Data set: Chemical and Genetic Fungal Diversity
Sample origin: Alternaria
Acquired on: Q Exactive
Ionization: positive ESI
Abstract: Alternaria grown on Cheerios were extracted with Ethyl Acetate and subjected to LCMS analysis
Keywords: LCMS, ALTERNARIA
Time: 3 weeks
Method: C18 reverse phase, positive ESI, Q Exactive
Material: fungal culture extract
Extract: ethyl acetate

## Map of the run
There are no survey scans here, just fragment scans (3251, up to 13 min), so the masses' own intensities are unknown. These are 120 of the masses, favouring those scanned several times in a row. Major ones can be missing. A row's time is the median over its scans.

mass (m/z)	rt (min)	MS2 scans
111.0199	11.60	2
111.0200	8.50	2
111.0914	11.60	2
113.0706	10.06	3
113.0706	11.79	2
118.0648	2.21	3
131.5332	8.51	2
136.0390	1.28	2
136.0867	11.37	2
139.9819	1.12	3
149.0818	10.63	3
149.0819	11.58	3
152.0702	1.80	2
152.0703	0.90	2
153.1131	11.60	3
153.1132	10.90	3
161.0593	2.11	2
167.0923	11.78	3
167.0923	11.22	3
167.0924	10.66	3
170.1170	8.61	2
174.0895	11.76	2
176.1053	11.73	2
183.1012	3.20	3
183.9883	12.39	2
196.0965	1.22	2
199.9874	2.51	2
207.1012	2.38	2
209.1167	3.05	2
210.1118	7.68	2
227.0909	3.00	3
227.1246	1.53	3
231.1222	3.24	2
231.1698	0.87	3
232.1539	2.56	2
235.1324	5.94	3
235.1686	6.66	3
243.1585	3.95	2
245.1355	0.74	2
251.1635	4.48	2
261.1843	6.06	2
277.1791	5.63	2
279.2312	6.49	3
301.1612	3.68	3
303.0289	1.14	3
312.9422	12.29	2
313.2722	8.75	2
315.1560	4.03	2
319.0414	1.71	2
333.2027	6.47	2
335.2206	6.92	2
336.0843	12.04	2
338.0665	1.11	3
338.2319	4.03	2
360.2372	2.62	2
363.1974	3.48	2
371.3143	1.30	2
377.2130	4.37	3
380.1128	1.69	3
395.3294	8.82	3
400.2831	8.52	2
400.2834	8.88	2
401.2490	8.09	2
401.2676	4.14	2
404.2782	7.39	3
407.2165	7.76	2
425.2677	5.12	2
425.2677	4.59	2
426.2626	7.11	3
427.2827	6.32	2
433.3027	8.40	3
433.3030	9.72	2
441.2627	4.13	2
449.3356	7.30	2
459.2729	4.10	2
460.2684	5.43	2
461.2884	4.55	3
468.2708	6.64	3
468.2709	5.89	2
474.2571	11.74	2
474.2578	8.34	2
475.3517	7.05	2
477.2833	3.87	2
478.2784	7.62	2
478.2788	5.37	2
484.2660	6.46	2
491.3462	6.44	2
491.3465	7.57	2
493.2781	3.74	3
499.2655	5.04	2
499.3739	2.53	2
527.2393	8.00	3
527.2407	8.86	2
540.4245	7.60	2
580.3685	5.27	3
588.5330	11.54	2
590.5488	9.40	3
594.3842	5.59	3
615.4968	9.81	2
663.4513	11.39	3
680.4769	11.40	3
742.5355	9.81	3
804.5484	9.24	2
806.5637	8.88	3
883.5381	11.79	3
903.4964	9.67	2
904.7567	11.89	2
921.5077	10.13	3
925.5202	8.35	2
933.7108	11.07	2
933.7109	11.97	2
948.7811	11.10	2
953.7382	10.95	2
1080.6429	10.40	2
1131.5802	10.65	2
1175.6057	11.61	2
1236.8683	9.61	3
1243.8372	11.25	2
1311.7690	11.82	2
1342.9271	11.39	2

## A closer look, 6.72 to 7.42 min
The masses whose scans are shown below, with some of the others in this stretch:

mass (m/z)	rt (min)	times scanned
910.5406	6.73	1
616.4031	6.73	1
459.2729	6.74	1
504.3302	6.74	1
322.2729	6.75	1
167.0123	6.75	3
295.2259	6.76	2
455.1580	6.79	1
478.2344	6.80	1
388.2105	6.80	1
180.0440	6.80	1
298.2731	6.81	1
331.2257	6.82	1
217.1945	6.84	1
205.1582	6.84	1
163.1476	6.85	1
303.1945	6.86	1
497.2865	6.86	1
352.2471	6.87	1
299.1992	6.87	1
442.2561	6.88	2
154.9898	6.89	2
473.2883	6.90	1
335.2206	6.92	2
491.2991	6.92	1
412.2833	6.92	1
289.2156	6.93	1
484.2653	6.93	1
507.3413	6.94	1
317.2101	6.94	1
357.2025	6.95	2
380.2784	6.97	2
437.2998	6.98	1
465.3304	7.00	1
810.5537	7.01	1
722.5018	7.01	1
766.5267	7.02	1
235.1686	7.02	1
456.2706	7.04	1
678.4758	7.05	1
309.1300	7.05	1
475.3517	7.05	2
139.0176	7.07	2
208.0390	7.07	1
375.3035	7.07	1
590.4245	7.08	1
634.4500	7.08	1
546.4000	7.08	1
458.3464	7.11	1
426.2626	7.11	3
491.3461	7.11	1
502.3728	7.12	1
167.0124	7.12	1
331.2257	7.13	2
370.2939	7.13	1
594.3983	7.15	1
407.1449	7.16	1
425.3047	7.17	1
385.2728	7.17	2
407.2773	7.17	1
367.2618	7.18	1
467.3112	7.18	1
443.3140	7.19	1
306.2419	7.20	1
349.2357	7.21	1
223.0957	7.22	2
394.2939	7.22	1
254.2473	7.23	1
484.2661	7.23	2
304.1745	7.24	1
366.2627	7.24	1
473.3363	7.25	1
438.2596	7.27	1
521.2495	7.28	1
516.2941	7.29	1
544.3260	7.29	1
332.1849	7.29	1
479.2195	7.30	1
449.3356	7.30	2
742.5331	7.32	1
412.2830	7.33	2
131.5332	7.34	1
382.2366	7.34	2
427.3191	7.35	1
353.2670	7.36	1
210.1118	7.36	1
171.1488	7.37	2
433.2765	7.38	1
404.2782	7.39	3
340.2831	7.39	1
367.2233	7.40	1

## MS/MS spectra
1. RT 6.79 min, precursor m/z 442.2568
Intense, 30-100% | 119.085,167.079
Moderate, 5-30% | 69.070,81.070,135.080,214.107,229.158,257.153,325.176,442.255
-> Ion formula C26H36NO5+; adduct and structure open. A better scan would help confirm this. Estimated probability 0.93.
Annotated peaks: 69.070: C5H9+; 81.070: C6H9+; 119.085: C9H11+; 135.080: C9H11O+; 214.107: C10H16NO4+; 229.158: C16H21O+; 257.153: C17H21O2+; 442.255: precursor

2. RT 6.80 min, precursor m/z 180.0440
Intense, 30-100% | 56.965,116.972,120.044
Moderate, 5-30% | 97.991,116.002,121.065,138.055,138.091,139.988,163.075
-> No confident match or formula.

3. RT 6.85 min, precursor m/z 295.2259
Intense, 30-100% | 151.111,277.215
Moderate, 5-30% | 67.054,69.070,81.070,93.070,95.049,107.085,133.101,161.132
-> Likely formula C18H30O3 ([M+H]+, ion C18H31O3+). Estimated probability 0.99.
Annotated peaks: 67.054: C5H7+; 69.070: C5H9+; 81.070: C6H9+; 93.070: C7H9+; 95.049: C6H7O+; 107.085: C8H11+; 133.101: C10H13+; 151.111: C10H15O+; 161.132: C12H17+; 277.215: C18H29O2+

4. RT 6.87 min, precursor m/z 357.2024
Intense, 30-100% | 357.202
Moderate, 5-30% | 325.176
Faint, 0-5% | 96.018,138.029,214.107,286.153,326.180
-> Likely formula C20H30O4 ([M+Na]+, ion C20H30NaO4+). Estimated probability 0.87.
Annotated peaks: 325.176: C19H26NaO3+; 357.202: precursor

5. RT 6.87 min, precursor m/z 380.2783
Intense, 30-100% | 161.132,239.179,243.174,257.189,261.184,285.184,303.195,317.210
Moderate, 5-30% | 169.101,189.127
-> Likely formula C22H34O4 ([M+NH4]+, ion C22H38NO4+). A better scan would help confirm this. Estimated probability 0.79.
Annotated peaks: 161.132: C12H17+; 169.101: C13H13+; 189.127: C13H17O+; 261.184: C17H25O2+; 285.184: C19H25O2+; 303.195: C19H27O3+; 317.210: C20H29O3+

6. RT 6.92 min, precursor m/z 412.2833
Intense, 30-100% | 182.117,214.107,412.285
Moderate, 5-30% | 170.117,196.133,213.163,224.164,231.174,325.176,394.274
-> Ion formula C26H38NO3+; adduct and structure open. Estimated probability 0.99. Class: Prenol lipids.
Annotated peaks: 170.117: C9H16NO2+; 182.117: C10H16NO2+; 196.133: C11H18NO2+; 213.163: C16H21+; 224.164: C13H22NO2+; 231.174: C16H23O+; 394.274: C26H36NO2+; 412.285: precursor

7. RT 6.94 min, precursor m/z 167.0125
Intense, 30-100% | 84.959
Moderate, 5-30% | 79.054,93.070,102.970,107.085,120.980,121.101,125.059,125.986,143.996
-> Ion formula probably C11H3O2+. May be an in-source fragment. Much of the strong signal is not assigned to this ion.

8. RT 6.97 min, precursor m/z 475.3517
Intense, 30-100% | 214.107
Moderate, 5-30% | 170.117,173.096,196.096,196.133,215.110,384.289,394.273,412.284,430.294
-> Ranked ion formulas (unconfirmed): C28H47N2O4+ 0.83. If right, neutral C28H46N2O4, [M+H]+. Assuming C28H47N2O4+: fragment formulas: 430.294 C26H40NO4+, 412.284 C26H38NO3+, 394.273 C26H36NO2+, 384.289 C25H38NO2+, 214.107 C10H16NO4+, 196.133 C11H18NO2+, 196.096 C10H14NO3+, 173.096 C12H13O+, 170.117 C9H16NO2+. Losses from the precursor: C2H7N to 430.294.

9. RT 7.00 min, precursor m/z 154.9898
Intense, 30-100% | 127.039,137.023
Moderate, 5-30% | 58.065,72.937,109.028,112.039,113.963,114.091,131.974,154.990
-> Probably not a sample metabolite as such: iron adduct ion, FeC4H7N2O+. A better scan would help confirm this. Estimated probability 0.91.

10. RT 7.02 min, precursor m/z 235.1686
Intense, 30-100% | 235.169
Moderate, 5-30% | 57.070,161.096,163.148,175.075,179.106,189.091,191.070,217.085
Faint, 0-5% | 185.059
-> Likely formula C15H22O2 ([M+H]+, ion C15H23O2+).

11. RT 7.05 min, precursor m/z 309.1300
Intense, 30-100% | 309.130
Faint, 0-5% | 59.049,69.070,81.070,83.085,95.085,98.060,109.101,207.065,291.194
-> Ion formula probably C14H22NaO6+. Estimated probability 0.70.
Annotated peaks: 59.049: C3H7O+; 69.070: C5H9+; 81.070: C6H9+; 83.085: C6H11+; 95.085: C7H11+; 109.101: C8H13+; 207.065: C11H11O4+; 309.130: precursor

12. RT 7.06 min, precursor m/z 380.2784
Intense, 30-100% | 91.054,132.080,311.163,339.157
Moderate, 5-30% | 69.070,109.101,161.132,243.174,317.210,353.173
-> Ion formula probably C22H38NO4+.

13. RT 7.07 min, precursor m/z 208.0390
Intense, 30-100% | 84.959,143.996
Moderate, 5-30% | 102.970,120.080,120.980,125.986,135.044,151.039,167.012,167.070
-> Probably not a sample metabolite as such: calcium adduct ion, CaC7H10N3O2+. A better scan would help confirm this. Estimated probability 0.79.

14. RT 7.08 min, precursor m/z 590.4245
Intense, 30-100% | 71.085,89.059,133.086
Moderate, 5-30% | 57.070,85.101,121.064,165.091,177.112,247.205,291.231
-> [M+NH4]+ of C31H56O9; a weak lead is CCCCCCCCCc1ccc(OCCOCCOCCOCCOCCOCCOCCOCCO)cc1 or something close to it. Estimated probability 0.52.
Annotated peaks: 57.070: C4H9+; 71.085: C5H11+; 85.101: C6H13+; 121.064: C8H9O+; 165.091: C10H13O2+; 247.205: C17H27O+; 291.231: C19H31O2+
Possible structures for C31H56O9 [M+NH4]+ (probability): CCCCCCCCCc1ccc(OCCOCCOCCOCCOCCOCCOCCOCCO)cc1: 0.30; CCCCCCC(C)(C)c1ccc(OCCOCCOCCOCCOCCOCCOCCOCCO)cc1: 0.20; something else: 0.50

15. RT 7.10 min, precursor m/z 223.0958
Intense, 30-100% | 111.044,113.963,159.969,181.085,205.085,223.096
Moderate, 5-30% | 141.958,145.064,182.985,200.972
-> Likely formula C12H14O4 ([M+H]+, ion C12H15O4+). Estimated probability 0.89.
Annotated peaks: 111.044: C6H7O2+; 145.064: C10H9O+; 181.085: C10H13O3+; 205.085: C12H13O3+; 223.096: precursor

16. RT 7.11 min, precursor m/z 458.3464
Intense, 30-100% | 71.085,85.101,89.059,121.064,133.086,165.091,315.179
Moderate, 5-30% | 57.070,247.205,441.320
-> Likely formula C25H44O6 ([M+NH4]+, ion C25H48NO6+). Estimated probability 0.98.
Annotated peaks: 57.070: C4H9+; 71.085: C5H11+; 85.101: C6H13+; 121.064: C8H9O+; 165.091: C10H13O2+; 247.205: C17H27O+; 315.179: C16H27O6+; 441.320: C25H45O6+
Possible structures for C25H44O6 [M+NH4]+ (probability): CCCCCCC(C)(C)c1ccc(OCCOCCOCCOCCOCCO)cc1: 0.28; CCCCCCCCCc1ccc(OCCOCCOCCOCCOCCO)cc1: 0.14; something else: 0.58

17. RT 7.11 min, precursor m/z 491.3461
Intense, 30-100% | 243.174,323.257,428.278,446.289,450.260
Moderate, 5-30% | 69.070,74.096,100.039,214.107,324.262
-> Ion formula probably C28H47N2O5+. This ion alone may not settle the call. Estimated probability 0.55.
Annotated peaks: 69.070: C5H9+; 74.096: C4H12N+; 100.039: C4H6NO2+; 214.107: C10H16NO4+; 243.174: C17H23O+; 323.257: C20H35O3+; 428.278: C26H38NO4+; 446.289: C26H40NO5+

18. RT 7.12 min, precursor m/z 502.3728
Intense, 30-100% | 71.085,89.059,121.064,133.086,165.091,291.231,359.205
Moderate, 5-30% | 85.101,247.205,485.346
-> Likely formula C27H48O7 ([M+NH4]+, ion C27H52NO7+). Estimated probability 0.98.
Annotated peaks: 71.085: C5H11+; 85.101: C6H13+; 121.064: C8H9O+; 165.091: C10H13O2+; 247.205: C17H27O+; 359.205: C18H31O7+; 485.346: C27H49O7+
Possible structures for C27H48O7 [M+NH4]+ (probability): CCCCCCC(C)(C)c1ccc(OCCOCCOCCOCCOCCOCCO)cc1: 0.21; CCCCCCCCCc1ccc(OCCOCCOCCOCCOCCOCCO)cc1: 0.14; something else: 0.65

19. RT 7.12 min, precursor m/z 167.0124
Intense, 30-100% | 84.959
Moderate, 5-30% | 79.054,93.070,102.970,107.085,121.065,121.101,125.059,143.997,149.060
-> Probably not a sample metabolite as such: calcium adduct ion, CaC5H7N2O2+. Estimated probability 0.54.

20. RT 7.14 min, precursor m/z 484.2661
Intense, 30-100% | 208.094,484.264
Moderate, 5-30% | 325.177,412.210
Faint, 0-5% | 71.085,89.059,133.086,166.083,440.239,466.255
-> Ion formula probably C26H39NNaO6+. Estimated probability 0.61.
Annotated peaks: 71.085: C5H11+; 166.083: C7H13NNaO2+; 208.094: C9H15NNaO3+; 325.177: C19H26NaO3+; 440.239: C24H35NNaO5+; 466.255: C26H37NNaO5+; 484.264: precursor

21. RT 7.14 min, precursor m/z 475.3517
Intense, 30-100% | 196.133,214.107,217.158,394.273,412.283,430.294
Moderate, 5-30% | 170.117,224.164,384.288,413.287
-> Ion formula probably C28H47N2O4+. Estimated probability 0.59.
Annotated peaks: 170.117: C9H16NO2+; 196.133: C11H18NO2+; 214.107: C10H16NO4+; 217.158: C15H21O+; 224.164: C13H22NO2+; 384.288: C25H38NO2+; 394.273: C26H36NO2+; 412.283: C26H38NO3+; 430.294: C26H40NO4+

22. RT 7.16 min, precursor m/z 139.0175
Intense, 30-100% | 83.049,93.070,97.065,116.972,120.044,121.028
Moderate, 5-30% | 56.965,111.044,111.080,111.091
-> No annotation.

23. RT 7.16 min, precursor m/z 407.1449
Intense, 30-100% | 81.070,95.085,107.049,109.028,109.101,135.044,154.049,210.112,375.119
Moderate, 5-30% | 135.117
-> Ranked ion formulas (unconfirmed): C20H27N2O3S2+ 0.11. Losses from the precursor: CH4O to 375.119. Fragments with one fitting formula: 154.049 C7H8NO3+, 135.117 C10H15+, 109.101 C8H13+, 109.028 C6H5O2+, 107.049 C7H7O+, 95.085 C7H11+, 81.070 C6H9+.

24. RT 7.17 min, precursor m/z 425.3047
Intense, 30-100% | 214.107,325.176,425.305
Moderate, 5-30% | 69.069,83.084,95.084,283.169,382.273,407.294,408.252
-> Ion formula C28H41O3+; adduct and structure open. A better scan would help confirm this. Much of the strong signal is not assigned to this ion.

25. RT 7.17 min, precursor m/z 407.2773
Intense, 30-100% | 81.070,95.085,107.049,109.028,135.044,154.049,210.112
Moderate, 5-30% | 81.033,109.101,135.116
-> Ion formula probably C22H40NaO5+. This ion alone may not settle the call. Estimated probability 0.66.
Annotated peaks: 81.033: C5H5O+; 81.070: C6H9+; 95.085: C7H11+; 107.049: C7H7O+; 109.028: C6H5O2+; 109.101: C8H13+; 135.044: C8H7O2+; 135.116: C10H15+

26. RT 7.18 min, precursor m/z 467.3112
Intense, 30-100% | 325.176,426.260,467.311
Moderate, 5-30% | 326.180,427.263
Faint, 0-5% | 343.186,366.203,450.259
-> Ion formula probably C28H44NaO4+. Estimated probability 0.64.
Annotated peaks: 325.176: C19H26NaO3+; 467.311: precursor

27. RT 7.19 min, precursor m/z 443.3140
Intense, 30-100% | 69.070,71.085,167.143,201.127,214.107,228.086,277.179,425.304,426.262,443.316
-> Ion formula C28H43O4+; adduct and structure open. A better scan would help confirm this. Estimated probability 0.97.
Annotated peaks: 69.070: C5H9+; 71.085: C5H11+; 167.143: C11H19O+; 201.127: C14H17O+; 277.179: C17H25O3+; 425.304: C28H41O3+; 443.316: precursor

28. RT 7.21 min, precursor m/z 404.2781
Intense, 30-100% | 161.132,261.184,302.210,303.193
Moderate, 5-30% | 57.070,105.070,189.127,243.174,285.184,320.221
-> Ion formula probably C24H38NO4+. This ion alone may not settle the call. Estimated probability 0.64.
Annotated peaks: 57.070: C4H9+; 105.070: C8H9+; 161.132: C12H17+; 189.127: C13H17O+; 243.174: C17H23O+; 261.184: C17H25O2+; 285.184: C19H25O2+; 302.210: C19H28NO2+; 320.221: C19H30NO3+

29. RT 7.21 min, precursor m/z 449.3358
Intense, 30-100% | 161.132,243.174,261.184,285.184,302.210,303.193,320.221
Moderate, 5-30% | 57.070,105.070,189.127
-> Ranked ion formulas (unconfirmed): C26H45N2O4+ 0.67. If right, neutral C26H44N2O4, [M+H]+. Assuming C26H45N2O4+: fragments: 320.221 C19H30NO3+, 302.210 C19H28NO2+, 261.184 C17H25O2+, 243.174 C17H23O+, 189.127 C13H17O+, 161.132 C12H17+, 105.070 C8H9+, 57.070 C4H9+.

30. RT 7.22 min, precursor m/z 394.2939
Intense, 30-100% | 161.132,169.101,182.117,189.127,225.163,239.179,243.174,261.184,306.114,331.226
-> Ion formula C23H40NO4+; adduct and structure open. A better scan would help confirm this. Estimated probability 0.95.
Annotated peaks: 161.132: C12H17+; 169.101: C13H13+; 182.117: C10H16NO2+; 189.127: C13H17O+; 261.184: C17H25O2+; 331.226: C21H31O3+

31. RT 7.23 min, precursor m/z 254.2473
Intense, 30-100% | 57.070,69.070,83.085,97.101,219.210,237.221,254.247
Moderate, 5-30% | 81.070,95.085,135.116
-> Likely formula C16H31NO ([M+H]+, ion C16H32NO+). Estimated probability 0.75.
Annotated peaks: 57.070: C4H9+; 69.070: C5H9+; 81.070: C6H9+; 83.085: C6H11+; 95.085: C7H11+; 97.101: C7H13+; 135.116: C10H15+; 219.210: C16H27+; 237.221: C16H29O+; 254.247: precursor

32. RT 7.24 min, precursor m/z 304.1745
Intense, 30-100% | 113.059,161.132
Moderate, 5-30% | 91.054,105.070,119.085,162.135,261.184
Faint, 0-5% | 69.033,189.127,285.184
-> Tentatively C=C(C)C(=O)OCCOCCOCCOC(=O)C(=C)C (C14H22O6, [M+NH4]+). Estimated probability 0.68.
Annotated peaks: 69.033: C4H5O+; 91.054: C7H7+; 105.070: C8H9+; 113.059: C6H9O2+; 119.085: C9H11+; 161.132: C12H17+; 189.127: C13H17O+
Possible structures for C14H22O6 [M+NH4]+ (probability): C=C(C)C(=O)OCCOCCOCCOC(=O)C(=C)C: 0.68; something else: 0.32

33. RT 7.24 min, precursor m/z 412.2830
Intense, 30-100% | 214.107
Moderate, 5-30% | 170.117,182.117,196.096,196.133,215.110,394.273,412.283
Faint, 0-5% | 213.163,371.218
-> Ion formula C26H38NO3+; adduct and structure open. Much of the strong signal is not assigned to this ion.

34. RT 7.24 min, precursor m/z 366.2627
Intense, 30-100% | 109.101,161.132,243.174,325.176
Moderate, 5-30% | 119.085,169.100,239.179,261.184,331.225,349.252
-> Ion formula probably C21H36NO4+. This ion alone may not settle the call. Estimated probability 0.86.
Annotated peaks: 109.101: C8H13+; 119.085: C9H11+; 161.132: C12H17+; 169.100: C13H13+; 239.179: C18H23+; 261.184: C17H25O2+; 331.225: C21H31O3+

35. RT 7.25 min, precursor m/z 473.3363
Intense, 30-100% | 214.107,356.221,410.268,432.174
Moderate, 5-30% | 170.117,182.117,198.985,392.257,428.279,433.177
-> Losses from the precursor: C2H7N to 428.279. Fragments with one fitting formula: 170.117 C9H16NO2+.

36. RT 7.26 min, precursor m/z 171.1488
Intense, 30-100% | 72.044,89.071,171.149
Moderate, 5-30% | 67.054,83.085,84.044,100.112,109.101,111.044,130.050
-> Likely formula C9H18N2O ([M+H]+, ion C9H19N2O+). A better scan would help confirm this. Estimated probability 0.87.
Annotated peaks: 67.054: C5H7+; 72.044: C3H6NO+; 83.085: C6H11+; 84.044: C4H6NO+; 89.071: C3H9N2O+; 100.112: C6H14N+; 109.101: C8H13+; 171.149: precursor
Possible structures for C9H18N2O [M+H]+ (probability): 3-Cyclohexyl-1,1-dimethylurea, CN(C)C(=O)NC1CCCCC1: 0.13; something else: 0.87

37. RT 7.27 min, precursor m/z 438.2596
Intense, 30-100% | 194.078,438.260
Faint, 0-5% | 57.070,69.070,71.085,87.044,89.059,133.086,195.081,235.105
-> Likely formula C25H37NO4 ([M+Na]+, ion C25H37NNaO4+). This ion alone may not settle the call. Estimated probability 0.82.
Annotated peaks: 69.070: C5H9+; 71.085: C5H11+; 87.044: C4H7O2+; 194.078: C8H13NNaO3+; 438.260: precursor

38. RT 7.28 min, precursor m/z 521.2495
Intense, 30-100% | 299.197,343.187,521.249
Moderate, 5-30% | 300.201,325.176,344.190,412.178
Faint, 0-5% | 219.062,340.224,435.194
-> Likely formula C29H38O7 ([M+Na]+, ion C29H38NaO7+). Estimated probability 0.78.
Annotated peaks: 299.197: C18H28NaO2+; 325.176: C19H26NaO3+; 343.187: C19H28NaO4+; 521.249: precursor

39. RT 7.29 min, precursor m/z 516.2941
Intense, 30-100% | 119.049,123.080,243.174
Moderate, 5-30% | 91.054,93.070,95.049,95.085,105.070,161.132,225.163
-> Appears at about the same time as scan 38, and the two masses fit one molecule, C29H38O7, as [M+Na]+ there and [M+NH4]+ here. The ion is then C29H42NO7+.
Annotated peaks: 91.054: C7H7+; 93.070: C7H9+; 95.049: C6H7O+; 95.085: C7H11+; 105.070: C8H9+; 119.049: C8H7O+; 123.080: C8H11O+; 161.132: C12H17+; 225.163: C17H21+; 243.174: C17H23O+

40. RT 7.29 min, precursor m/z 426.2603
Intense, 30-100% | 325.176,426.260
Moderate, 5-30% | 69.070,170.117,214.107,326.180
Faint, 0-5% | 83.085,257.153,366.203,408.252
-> Ranked ion formulas (unconfirmed): C19H41NO7P+ 0.82; C24H37NNaO4+ 0.09. If right, neutral C19H40NO7P, [M+H]+. Assuming C19H41NO7P+: peaks explained: 366.203 C16H33NO6P+, 325.176 C14H30O6P+, 214.107 C10H16NO4+, 170.117 C9H16NO2+, 69.070 C5H9+.

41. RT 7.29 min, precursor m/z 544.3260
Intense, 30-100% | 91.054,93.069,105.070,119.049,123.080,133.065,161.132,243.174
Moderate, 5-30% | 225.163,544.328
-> Ranked ion formulas (unconfirmed): C31H46NO7+ 0.77. Assuming C31H46NO7+: assigned ions: 243.174 C17H23O+, 225.163 C17H21+, 161.132 C12H17+, 133.065 C9H9O+, 123.080 C8H11O+, 119.049 C8H7O+, 105.070 C8H9+, 93.069 C7H9+, 91.054 C7H7+.

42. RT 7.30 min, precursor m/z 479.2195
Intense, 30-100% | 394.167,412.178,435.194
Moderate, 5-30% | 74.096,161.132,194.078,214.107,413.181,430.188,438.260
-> Ranked ion formulas (unconfirmed): C24H35N2O6S+ 0.47. Fragments with one fitting formula: 161.132 C12H17+, 74.096 C4H12N+.

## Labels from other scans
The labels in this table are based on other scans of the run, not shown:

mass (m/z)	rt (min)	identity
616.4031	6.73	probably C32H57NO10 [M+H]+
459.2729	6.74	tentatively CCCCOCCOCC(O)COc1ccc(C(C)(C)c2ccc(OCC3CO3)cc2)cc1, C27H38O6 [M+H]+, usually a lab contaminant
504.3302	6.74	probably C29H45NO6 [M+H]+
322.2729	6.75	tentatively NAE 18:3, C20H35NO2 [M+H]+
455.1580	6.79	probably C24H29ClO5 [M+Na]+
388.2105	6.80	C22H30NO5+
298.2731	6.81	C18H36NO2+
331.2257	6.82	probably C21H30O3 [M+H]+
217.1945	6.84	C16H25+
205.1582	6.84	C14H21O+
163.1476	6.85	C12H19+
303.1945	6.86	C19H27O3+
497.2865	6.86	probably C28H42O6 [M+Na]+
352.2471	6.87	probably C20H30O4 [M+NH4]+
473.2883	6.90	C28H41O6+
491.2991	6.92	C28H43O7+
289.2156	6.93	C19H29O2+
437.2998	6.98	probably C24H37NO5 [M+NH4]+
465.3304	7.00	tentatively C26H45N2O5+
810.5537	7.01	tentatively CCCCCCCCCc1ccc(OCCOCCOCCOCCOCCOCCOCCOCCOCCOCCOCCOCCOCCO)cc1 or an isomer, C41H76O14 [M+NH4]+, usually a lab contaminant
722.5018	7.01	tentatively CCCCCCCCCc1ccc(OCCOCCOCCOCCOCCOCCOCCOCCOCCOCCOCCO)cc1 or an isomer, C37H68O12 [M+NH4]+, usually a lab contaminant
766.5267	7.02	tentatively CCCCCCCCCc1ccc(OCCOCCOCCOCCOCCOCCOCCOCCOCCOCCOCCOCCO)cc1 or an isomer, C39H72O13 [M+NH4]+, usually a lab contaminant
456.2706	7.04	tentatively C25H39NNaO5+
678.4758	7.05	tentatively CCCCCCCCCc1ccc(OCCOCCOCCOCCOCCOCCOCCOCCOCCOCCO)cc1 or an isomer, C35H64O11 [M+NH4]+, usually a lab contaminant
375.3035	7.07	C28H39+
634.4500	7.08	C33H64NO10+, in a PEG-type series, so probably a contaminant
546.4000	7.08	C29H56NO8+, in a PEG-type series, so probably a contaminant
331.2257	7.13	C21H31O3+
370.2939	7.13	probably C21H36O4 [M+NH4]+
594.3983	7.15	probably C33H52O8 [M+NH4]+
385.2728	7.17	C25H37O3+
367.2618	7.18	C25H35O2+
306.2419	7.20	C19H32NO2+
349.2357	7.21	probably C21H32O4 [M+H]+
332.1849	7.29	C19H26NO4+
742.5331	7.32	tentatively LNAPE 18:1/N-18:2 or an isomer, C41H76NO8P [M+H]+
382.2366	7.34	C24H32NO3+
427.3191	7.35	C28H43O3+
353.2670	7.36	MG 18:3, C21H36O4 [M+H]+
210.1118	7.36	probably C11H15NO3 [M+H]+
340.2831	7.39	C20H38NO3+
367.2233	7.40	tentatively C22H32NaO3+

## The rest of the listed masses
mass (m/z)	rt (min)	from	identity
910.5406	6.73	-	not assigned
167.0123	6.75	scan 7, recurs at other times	tentatively C11H3O2+ (the spectrum may be mixed) (perhaps background, or a peak's tail)
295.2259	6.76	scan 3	probably C18H30O3 [M+H]+
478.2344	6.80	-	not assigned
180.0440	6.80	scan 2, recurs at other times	not assigned (perhaps background, or a peak's tail)
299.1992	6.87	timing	probably [M+H-2H2O]+ of the molecule that gives 352.2471 (C20H30O4)
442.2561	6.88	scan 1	probably C26H36NO5+
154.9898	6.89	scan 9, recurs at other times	probably an iron adduct ion (perhaps background, or a peak's tail)
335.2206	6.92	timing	probably [M+H]+ of the molecule that gives 357.2025 (C20H30O4)
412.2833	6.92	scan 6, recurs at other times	C26H38NO3+ (perhaps background, or a peak's tail)
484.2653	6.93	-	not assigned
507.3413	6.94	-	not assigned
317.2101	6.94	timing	probably [M+H-H2O]+ of the molecule that gives 352.2471 (C20H30O4)
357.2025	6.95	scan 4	probably C20H30O4 [M+Na]+
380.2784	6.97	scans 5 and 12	probably C22H34O4 [M+NH4]+
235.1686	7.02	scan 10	probably C15H22O2 [M+H]+
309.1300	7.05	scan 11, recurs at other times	tentatively C14H22NaO6+ (perhaps background, or a peak's tail)
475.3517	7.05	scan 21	tentatively C28H47N2O4+
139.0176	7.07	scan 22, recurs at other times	not assigned (perhaps background, or a peak's tail)
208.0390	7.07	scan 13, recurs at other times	probably a calcium adduct ion (perhaps background, or a peak's tail)
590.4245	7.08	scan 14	tentatively CCCCCCCCCc1ccc(OCCOCCOCCOCCOCCOCCOCCOCCO)cc1 or an isomer, C31H56O9 [M+NH4]+, usually a lab contaminant
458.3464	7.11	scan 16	probably C25H44O6 [M+NH4]+, in a PEG-type series, so probably a contaminant
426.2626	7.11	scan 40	not assigned
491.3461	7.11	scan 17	tentatively C28H47N2O5+
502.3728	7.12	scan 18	probably C27H48O7 [M+NH4]+, in a PEG-type series, so probably a contaminant
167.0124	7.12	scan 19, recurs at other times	probably a calcium adduct ion (perhaps background, or a peak's tail)
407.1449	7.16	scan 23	not assigned
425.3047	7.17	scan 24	probably C28H41O3+ (the spectrum may be mixed)
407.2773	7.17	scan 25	tentatively C22H40NaO5+
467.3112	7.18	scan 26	tentatively C28H44NaO4+
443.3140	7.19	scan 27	probably C28H43O4+
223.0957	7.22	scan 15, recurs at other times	probably C12H14O4 [M+H]+ (perhaps background, or a peak's tail)
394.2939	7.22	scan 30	probably C23H40NO4+
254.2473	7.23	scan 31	probably C16H31NO [M+H]+
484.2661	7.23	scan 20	tentatively C26H39NNaO6+
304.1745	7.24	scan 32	tentatively C=C(C)C(=O)OCCOCCOCCOC(=O)C(=C)C, C14H22O6 [M+NH4]+, usually a lab contaminant
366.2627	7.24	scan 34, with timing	probably [M+NH4]+ of the molecule that gives 349.2357 (C21H32O4)
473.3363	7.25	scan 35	not assigned
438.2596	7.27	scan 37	probably C25H37NO4 [M+Na]+
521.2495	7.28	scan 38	probably C29H38O7 [M+Na]+
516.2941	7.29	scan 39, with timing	probably [M+NH4]+ of the molecule that gives 521.2495 (C29H38O7)
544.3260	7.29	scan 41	not assigned
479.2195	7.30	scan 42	not assigned
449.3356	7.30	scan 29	not assigned
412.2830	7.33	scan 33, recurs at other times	probably C26H38NO3+ (the spectrum may be mixed) (perhaps background, or a peak's tail)
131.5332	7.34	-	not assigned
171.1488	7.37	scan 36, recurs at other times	probably C9H18N2O [M+H]+ (perhaps background, or a peak's tail)
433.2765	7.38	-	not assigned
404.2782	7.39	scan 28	tentatively C24H38NO4+

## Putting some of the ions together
- At 6.87 min, 3 masses probably come from one molecule, C20H30O4: 352.2471 [M+NH4]+, 317.2101 [M+H-H2O]+ and 299.1992 [M+H-2H2O]+.
- At 6.95 min, 2 masses probably come from one molecule, C20H30O4: 357.2025 [M+Na]+ and 335.2206 [M+H]+.
- At 7.21 min, 2 masses probably come from one molecule, C21H32O4: 349.2357 [M+H]+ and 366.2627 [M+NH4]+.
- At 7.28 min, 2 masses probably come from one molecule, C29H38O7: 521.2495 [M+Na]+ and 516.2941 [M+NH4]+.